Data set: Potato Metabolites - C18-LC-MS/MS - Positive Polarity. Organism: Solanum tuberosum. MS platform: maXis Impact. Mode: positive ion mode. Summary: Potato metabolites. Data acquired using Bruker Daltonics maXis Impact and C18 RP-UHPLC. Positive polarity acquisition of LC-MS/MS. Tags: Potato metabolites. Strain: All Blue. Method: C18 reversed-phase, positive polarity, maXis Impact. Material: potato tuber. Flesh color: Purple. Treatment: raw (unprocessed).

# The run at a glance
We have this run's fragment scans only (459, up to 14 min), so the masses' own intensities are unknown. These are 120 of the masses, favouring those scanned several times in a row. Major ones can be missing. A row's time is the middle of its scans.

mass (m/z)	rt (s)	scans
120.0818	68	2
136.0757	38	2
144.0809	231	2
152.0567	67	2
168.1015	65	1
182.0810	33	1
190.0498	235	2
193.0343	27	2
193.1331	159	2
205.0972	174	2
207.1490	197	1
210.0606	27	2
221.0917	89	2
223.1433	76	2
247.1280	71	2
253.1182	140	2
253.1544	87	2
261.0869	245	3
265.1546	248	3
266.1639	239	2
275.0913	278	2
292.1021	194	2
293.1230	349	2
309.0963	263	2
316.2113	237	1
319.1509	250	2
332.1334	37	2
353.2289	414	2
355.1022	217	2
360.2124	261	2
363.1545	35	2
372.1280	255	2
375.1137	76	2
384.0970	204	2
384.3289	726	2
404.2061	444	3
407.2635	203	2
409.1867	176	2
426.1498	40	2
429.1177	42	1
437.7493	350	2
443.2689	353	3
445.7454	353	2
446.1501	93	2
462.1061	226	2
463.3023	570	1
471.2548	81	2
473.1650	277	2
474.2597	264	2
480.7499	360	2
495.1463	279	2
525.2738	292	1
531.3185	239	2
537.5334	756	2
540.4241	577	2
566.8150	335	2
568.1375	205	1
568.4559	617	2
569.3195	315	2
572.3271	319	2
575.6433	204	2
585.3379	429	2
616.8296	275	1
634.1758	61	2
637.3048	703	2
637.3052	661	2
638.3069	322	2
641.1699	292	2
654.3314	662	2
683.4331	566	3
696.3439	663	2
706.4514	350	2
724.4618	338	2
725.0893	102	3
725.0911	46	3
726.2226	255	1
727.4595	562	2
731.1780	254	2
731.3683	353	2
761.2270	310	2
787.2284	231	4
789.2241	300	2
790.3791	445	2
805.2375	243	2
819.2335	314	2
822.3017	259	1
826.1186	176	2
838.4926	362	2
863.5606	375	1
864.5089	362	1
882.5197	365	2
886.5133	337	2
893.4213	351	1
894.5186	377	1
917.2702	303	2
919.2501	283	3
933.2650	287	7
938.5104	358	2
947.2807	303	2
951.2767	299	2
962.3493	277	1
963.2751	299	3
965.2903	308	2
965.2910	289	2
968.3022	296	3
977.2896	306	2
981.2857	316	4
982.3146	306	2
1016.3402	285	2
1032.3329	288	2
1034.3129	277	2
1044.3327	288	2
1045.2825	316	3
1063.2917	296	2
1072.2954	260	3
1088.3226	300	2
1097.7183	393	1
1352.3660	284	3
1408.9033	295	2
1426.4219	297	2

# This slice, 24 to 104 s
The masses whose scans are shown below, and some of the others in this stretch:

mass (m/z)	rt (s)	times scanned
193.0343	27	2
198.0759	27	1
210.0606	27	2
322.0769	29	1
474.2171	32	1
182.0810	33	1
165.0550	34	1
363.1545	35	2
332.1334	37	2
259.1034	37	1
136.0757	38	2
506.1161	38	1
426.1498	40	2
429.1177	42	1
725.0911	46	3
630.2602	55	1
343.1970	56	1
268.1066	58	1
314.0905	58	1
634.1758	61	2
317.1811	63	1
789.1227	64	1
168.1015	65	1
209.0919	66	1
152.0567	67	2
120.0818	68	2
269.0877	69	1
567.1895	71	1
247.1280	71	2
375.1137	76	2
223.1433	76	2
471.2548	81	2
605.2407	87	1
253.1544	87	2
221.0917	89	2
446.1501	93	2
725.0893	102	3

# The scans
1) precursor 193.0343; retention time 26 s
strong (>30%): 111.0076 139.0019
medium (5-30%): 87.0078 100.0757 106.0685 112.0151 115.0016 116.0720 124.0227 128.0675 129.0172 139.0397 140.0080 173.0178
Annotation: Likely Citric acid, O=C(O)CC(O)(CC(=O)O)C(=O)O (C6H8O7, [M+H]+). This scan alone may not settle the call.
Structure candidates for C6H8O7 [M+H]+, most likely first: Citric acid, O=C(O)CC(O)(CC(=O)O)C(=O)O: 81%; other: 19%
Peak assignments: 129.0172: C5H5O4+ (CH2O2 + H2O lost); 115.0016: C4H3O4+ (C2H6O3 lost); 111.0076: C5H3O3+; 87.0078: C3H3O3+ (C3H6O4 lost)

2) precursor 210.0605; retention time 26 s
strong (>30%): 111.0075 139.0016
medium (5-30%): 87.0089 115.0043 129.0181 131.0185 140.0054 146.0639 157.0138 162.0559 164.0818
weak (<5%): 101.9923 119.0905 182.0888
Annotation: Elutes with scan 1, and together they fit one molecule, C6H8O7, as [M+H]+ there and [M+NH4]+ here. Likely Citric acid, O=C(O)CC(O)(CC(=O)O)C(=O)O (C6H8O7, [M+NH4]+). This scan alone may not settle the call.
Structure candidates for C6H8O7 [M+NH4]+, most likely first: Citric acid, O=C(O)CC(O)(CC(=O)O)C(=O)O: 72%; 2-(dioxiran-3-ylmethyl)-2-hydroxybutanedioic acid, O=C(O)CC(O)(CC1OO1)C(=O)O: 4%; 2-[(3R)-3,5,5-trihydroxy-2-oxooxolan-3-yl]acetic acid, O=C(O)CC1(O)CC(O)(O)OC1=O: 3%; 2-(1-hydroperoxyethenyl)-2-hydroxybutanedioic acid, C=C(OO)C(O)(CC(=O)O)C(=O)O: 3%; other: 18%
Peak assignments: 157.0138: C6H5O5+ (2 H2O + NH3 lost); 129.0181: C5H5O4+; 111.0075: C5H3O3+

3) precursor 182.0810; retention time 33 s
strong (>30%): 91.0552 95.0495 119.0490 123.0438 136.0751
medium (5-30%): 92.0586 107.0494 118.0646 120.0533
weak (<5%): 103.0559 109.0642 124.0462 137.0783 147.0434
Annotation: Neutral formula C9H11NO3 ([M+H]+); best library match Tyrosine, SMILES NC(Cc1ccc(O)cc1)C(=O)O.
Peak assignments: 136.0751: C8H10NO+ tyrosine immonium; 123.0438: C7H7O2+ (C2H5NO lost); 119.0490: C8H7O+ (CH5NO2 lost); 107.0494: C7H7O+ hydroxybenzyl; 95.0495: C6H7O+ (piece *c1ccc(O)cc1)

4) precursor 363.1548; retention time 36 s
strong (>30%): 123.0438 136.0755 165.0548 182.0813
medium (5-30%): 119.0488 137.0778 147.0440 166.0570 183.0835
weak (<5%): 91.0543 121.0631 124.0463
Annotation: Comes out with scan 3, and together they fit one molecule, C9H11NO3, as [M+H]+ there and [2M+H]+ here. So this ion is probably C18H23N2O6+.
Peak assignments: 182.0813: C9H12NO3+ (C9H11NO3 lost); 165.0548: C9H9O3+ (C9H14N2O3 lost); 147.0440: C9H7O2+; 136.0755: C8H10NO+; 123.0438: C7H7O2+; 119.0488: C8H7O+

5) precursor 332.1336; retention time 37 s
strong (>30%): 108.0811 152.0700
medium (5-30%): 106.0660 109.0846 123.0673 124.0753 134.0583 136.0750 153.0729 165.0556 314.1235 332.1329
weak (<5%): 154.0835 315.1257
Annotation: [M+H]+ of C14H21NO8; a weak lead is Pyridoxine + O-Hex, Cc1ncc(COC2OC(CO)C(O)C(O)C2O)c(CO)c1O or something close to it.
Structure candidates for C14H21NO8 [M+H]+, most likely first: Pyridoxine + O-Hex, Cc1ncc(COC2OC(CO)C(O)C(O)C2O)c(CO)c1O: 24%; Cc1ncc(COCC2OC(O)C(O)C(O)C2O)c(CO)c1O: 6%; Cc1ncc(COC2(CO)OC(CO)C(O)C2O)c(CO)c1O: 4%; other: 66%
Peak assignments: 332.1329: C14H22NO8+ (precursor); 314.1235: C14H20NO7+ (H2O lost); 152.0700: C8H10NO2+ (C6H12O6 lost); 136.0750: C8H10NO+ (C6H12O7 lost); 124.0753: C7H10NO+; 108.0811: C7H10N+

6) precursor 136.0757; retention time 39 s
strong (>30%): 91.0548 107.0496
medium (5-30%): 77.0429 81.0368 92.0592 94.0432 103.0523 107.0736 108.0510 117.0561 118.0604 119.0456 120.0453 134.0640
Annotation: Ion formula C8H10NO+; adduct and structure open. This scan alone may not settle the call.
Peak assignments: 120.0453: C7H6NO+ (CH4 lost); 107.0736: C7H9N+•; 107.0496: C7H7O+ (CH3N lost); 91.0548: C7H7+ (CH3NO lost)

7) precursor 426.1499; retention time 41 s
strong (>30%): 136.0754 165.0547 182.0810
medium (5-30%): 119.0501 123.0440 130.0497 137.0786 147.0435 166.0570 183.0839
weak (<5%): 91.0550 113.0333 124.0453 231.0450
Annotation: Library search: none. No confident formula. Low-mass fragments fit 130.0497 C5H8NO3+, 123.0440 C7H7O2+.

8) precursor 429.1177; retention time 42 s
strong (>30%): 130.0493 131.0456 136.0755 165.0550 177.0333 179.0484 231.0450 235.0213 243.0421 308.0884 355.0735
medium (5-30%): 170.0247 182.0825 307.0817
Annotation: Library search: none. No confident formula. Low-mass fragments fit 130.0493 C5H8NO3+.

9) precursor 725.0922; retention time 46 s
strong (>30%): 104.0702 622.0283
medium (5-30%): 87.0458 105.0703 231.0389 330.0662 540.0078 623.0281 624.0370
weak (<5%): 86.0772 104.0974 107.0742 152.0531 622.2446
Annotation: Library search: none. No confident formula. Low-mass fragments fit 105.0703 C8H9+, 104.0702 C4H10NO2+.

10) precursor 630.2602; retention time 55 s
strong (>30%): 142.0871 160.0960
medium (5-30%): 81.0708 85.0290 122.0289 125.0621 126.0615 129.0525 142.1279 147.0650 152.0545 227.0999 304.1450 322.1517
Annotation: Tentative composition C25H44NO17+.
Peak assignments: 304.1450: C21H20O2+•; 160.0960: C7H14NO3+; 152.0545: C4H10NO5+; 147.0650: C6H11O4+; 142.0871: C7H12NO2+; 85.0290: C4H5O2+; 81.0708: C6H9+

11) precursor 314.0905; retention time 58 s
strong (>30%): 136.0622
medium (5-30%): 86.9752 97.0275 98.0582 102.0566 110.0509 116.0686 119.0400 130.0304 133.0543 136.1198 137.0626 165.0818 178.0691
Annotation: [M+H]+ of C11H15N5O4S; probably 5'-Deoxy-5'-(methylsulfinyl)adenosine, C[S+]([O-])CC1OC(n2cnc3c(N)ncnc32)C(O)C1O or a near isomer. This scan alone may not settle the call.
Structure candidates for C11H15N5O4S [M+H]+, most likely first: 5'-Deoxy-5'-(methylsulfinyl)adenosine, C[S+]([O-])CC1OC(n2cnc3c(N)ncnc32)C(O)C1O: 45%; other: 55%
Peak assignments: 136.0622: C5H6N5+ (C6H10O4S lost); 97.0275: C5H5O2+

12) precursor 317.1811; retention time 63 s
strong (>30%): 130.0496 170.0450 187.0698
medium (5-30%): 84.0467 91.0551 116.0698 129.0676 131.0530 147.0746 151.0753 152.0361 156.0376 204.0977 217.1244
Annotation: Likely formula C13H24N4O5 ([M+H]+, ion C13H25N4O5+).
Peak assignments: 204.0977: C7H14N3O4+ (C6H11NO lost); 170.0450: C7H8NO4+ (C6H17N3O lost); 151.0753: C9H11O2+ (C4H14N4O3 lost); 130.0496: C5H8NO3+ (C8H17N3O2 lost); 116.0698: C5H10NO2+; 91.0551: C7H7+

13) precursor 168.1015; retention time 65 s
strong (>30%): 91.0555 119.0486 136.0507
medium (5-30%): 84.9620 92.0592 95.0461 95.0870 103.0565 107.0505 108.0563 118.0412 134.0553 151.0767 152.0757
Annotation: Ion formula C9H14NO2+; adduct and structure open. This scan alone may not settle the call.

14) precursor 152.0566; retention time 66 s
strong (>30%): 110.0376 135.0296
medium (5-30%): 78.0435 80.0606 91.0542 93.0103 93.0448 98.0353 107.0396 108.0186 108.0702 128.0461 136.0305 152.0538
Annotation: Ion formula C5H6N5O+; adduct and structure open.

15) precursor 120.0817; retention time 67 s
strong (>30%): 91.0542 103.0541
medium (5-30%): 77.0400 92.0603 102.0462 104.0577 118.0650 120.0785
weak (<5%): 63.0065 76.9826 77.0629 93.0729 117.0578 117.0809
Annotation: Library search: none. No confident formula. Precursor loses NH3 to 103.0541. Low-mass fragments fit 118.0650 C8H8N+, 103.0541 C8H7+, 91.0542 C7H7+. Commonly read as 91.0542 (benzyl or tropylium), though other structures fit.

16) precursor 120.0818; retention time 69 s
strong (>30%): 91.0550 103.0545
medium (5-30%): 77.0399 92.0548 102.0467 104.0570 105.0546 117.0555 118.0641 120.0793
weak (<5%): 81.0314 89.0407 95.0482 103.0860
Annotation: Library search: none. No confident formula. Precursor loses NH3 to 103.0545. Low-mass fragments fit 103.0545 C8H7+, 91.0550 C7H7+. Commonly read as 91.0550 (benzyl or tropylium), though other structures fit.

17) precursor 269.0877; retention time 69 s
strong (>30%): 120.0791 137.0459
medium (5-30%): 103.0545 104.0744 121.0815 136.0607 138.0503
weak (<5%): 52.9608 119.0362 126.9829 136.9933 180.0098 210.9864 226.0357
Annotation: Likely formula C10H12N4O5 ([M+H]+, ion C10H13N4O5+).
Structure candidates for C10H12N4O5 [M+H]+, most likely first: Inosine, O=c1nc[nH]c2c1ncn2C1OC(CO)C(O)C1O: 28%; Allopurinol riboside, OCC1OC(n2ncc3c(O)ncnc32)C(O)C1O: 23%; O=c1[nH]cnc2cnn(C3OC(CO)C(O)C3O)c12 (in silico): 3%; other: 46%
Peak assignments: 137.0459: C5H5N4O+ (C5H8O4 lost); 136.0607: C4H10NO4+ (C6H3N3O lost); 103.0545: C8H7+ (C2H6N4O5 lost)

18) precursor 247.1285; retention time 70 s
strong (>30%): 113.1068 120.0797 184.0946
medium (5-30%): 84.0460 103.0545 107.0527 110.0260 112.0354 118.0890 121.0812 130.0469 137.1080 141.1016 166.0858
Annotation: Tentative composition C10H19N2O5+.
Structure candidates for C10H18N2O5 [M+H]+, most likely first: gamma-glutamylvaline, CC(C)C(NC(=O)CCC(N)C(=O)O)C(=O)O: 42%; 2-amino-5-[[(1S)-1-carboxybutyl]amino]-5-oxopentanoic acid, CCCC(NC(=O)CCC(N)C(=O)O)C(=O)O: 6%; other: 52%
Peak assignments: 166.0858: C9H12NO2+; 141.1016: C7H13N2O+ (C3H6O4 lost); 137.1080: C8H13N2+ (C2H6O5 lost); 120.0797: C8H10N+; 113.1068: C6H13N2+ (C4H6O5 lost); 103.0545: C8H7+

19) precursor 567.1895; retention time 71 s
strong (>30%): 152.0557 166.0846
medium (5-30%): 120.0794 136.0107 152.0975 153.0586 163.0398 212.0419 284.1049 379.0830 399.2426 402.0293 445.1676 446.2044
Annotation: Tentative composition C20H27N10O10+. This ion alone may not settle the call.
Peak assignments: 379.0830: C10H15N6O10+ (C10H12N4 lost); 166.0846: C7H10N4O+•

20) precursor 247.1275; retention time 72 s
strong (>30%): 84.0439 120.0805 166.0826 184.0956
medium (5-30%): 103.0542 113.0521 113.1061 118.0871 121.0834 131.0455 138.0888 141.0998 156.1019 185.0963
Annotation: Tentative composition C10H19N2O5+. This spectrum alone may not be enough to confirm it.
Peak assignments: 184.0956: C9H14NO3+ (CH5NO2 lost); 156.1019: C8H14NO2+ (C2H5NO3 lost); 131.0455: C4H7N2O3+ (C6H12O2 lost); 120.0805: C8H10N+; 118.0871: C5H12NO2+ (C5H7NO3 lost); 103.0542: C8H7+; 84.0439: C4H6NO+ (C6H13NO4 lost)

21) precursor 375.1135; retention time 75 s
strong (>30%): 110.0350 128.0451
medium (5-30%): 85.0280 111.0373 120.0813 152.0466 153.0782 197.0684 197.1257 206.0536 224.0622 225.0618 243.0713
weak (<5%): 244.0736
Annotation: [M+H]+ of C13H18N4O9; best candidate, uncertain: Nc1c(C(=O)NC(CC(=O)O)C(=O)O)ncn1C1OC(CO)C(O)C1O. Likely class: Purine nucleosides.
Structure candidates for C13H18N4O9 [M+H]+, most likely first: Nc1c(C(=O)NC(CC(=O)O)C(=O)O)ncn1C1OC(CO)C(O)C1O: 67%; other: 33%
Peak assignments: 225.0618: C8H9N4O4+ (C5H10O5 lost); 128.0451: C4H6N3O2+; 120.0813: C8H10N+; 110.0350: C4H4N3O+; 85.0280: C4H5O2+

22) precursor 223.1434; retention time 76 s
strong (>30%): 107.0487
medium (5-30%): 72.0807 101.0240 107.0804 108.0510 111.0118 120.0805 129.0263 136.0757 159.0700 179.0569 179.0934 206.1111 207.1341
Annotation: Ion formula C12H19N2O2+; adduct and structure open.
Peak assignments: 136.0757: C8H10NO+ (C4H9NO lost); 120.0805: C8H10N+ (C4H9NO2 lost); 107.0487: C7H7O+ (C5H12N2O lost); 72.0807: C4H10N+ (C8H9NO2 lost)

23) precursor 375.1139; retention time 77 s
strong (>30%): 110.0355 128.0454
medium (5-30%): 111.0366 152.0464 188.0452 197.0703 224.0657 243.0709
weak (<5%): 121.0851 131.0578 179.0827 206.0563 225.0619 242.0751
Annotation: [M+H]+ of C13H18N4O9; best candidate, uncertain: Nc1c(C(=O)NC(CC(=O)O)C(=O)O)ncn1C1OC(CO)C(O)C1O.
Structure candidates for C13H18N4O9 [M+H]+, most likely first: Nc1c(C(=O)NC(CC(=O)O)C(=O)O)ncn1C1OC(CO)C(O)C1O: 56%; other: 44%
Peak assignments: 224.0657: C9H10N3O4+ (C4H9NO5 lost); 206.0563: C9H8N3O3+ (C4H11NO6 lost); 197.0703: C12H9N2O+; 188.0452: C9H6N3O2+; 128.0454: C4H6N3O2+; 121.0851: C5H13O3+; 110.0355: C4H4N3O+

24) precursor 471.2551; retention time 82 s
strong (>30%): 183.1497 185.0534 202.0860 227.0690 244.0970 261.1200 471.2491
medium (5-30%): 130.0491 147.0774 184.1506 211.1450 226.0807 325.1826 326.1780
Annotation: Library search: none. No confident formula. Low-mass fragments fit 130.0491 C5H8NO3+.

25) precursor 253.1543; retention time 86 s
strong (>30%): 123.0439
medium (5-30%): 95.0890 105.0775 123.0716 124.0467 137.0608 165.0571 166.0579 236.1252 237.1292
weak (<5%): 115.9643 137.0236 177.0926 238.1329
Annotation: Tentative composition C13H21N2O3+. This scan alone may not settle the call.
Peak assignments: 137.0236: C7H5O3+ (C6H16N2 lost); 123.0439: C7H7O2+ (C6H14N2O lost)

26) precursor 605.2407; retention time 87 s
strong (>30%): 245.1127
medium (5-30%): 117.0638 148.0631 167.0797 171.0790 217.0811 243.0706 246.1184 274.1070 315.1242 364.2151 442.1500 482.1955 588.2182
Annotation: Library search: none. No confident formula.

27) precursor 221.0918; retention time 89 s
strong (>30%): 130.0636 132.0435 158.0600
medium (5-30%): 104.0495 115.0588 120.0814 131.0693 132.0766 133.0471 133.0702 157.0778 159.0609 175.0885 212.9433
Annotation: Ion formula C11H13N2O3+; adduct and structure open. This scan alone may not settle the call.

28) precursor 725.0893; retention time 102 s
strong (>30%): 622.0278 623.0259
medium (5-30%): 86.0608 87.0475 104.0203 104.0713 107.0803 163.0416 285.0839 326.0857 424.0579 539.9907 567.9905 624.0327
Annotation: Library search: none. No confident formula. Low-mass fragments fit 104.0713 C4H10NO2+, 86.0608 C4H8NO+.

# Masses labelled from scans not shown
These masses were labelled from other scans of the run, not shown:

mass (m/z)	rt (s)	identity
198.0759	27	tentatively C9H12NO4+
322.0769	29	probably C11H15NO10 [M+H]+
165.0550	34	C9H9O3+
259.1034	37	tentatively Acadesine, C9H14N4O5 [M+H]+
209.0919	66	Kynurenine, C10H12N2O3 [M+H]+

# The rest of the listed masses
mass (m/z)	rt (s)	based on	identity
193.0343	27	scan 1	likely Citric acid, C6H8O7 [M+H]+
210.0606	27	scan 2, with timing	probably [M+NH4]+ of the molecule that gives 193.0343 (likely Citric acid)
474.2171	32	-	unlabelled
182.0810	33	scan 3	putatively Tyrosine, C9H11NO3 [M+H]+
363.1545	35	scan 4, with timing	probably [2M+H]+ of the molecule that gives 182.0810 (putatively Tyrosine)
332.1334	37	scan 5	tentatively Pyridoxine + O-Hex or an isomer, C14H21NO8 [M+H]+
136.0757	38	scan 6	probably C8H10NO+
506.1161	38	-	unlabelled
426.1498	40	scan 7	unlabelled
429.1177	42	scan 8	unlabelled
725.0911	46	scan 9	unlabelled
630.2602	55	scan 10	tentatively C25H44NO17+
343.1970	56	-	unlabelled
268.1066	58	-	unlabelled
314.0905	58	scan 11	likely 5'-Deoxy-5'-(methylsulfinyl)adenosine or an isomer, C11H15N5O4S [M+H]+
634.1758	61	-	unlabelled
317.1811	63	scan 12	probably C13H24N4O5 [M+H]+
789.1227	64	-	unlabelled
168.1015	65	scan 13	probably C9H14NO2+
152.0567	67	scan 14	probably C5H6N5O+
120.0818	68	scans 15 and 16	unlabelled
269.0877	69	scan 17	probably C10H12N4O5 [M+H]+
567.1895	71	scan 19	tentatively C20H27N10O10+
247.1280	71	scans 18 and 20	tentatively C10H19N2O5+
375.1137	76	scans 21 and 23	tentatively Nc1c(C(=O)NC(CC(=O)O)C(=O)O)ncn1C1OC(CO)C(O)C1O, C13H18N4O9 [M+H]+
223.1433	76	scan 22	C12H19N2O2+
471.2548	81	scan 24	unlabelled
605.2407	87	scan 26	unlabelled
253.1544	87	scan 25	tentatively C13H21N2O3+
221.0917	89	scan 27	probably C11H13N2O3+
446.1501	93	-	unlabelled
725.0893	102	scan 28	unlabelled

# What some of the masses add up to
- At 27 s, 2 masses probably come from one molecule, likely Citric acid (C6H8O7): 193.0343 [M+H]+ and 210.0606 [M+NH4]+.
- At 33 s, 2 masses probably come from one molecule, putatively Tyrosine (C9H11NO3): 182.0810 [M+H]+ and 363.1545 [2M+H]+.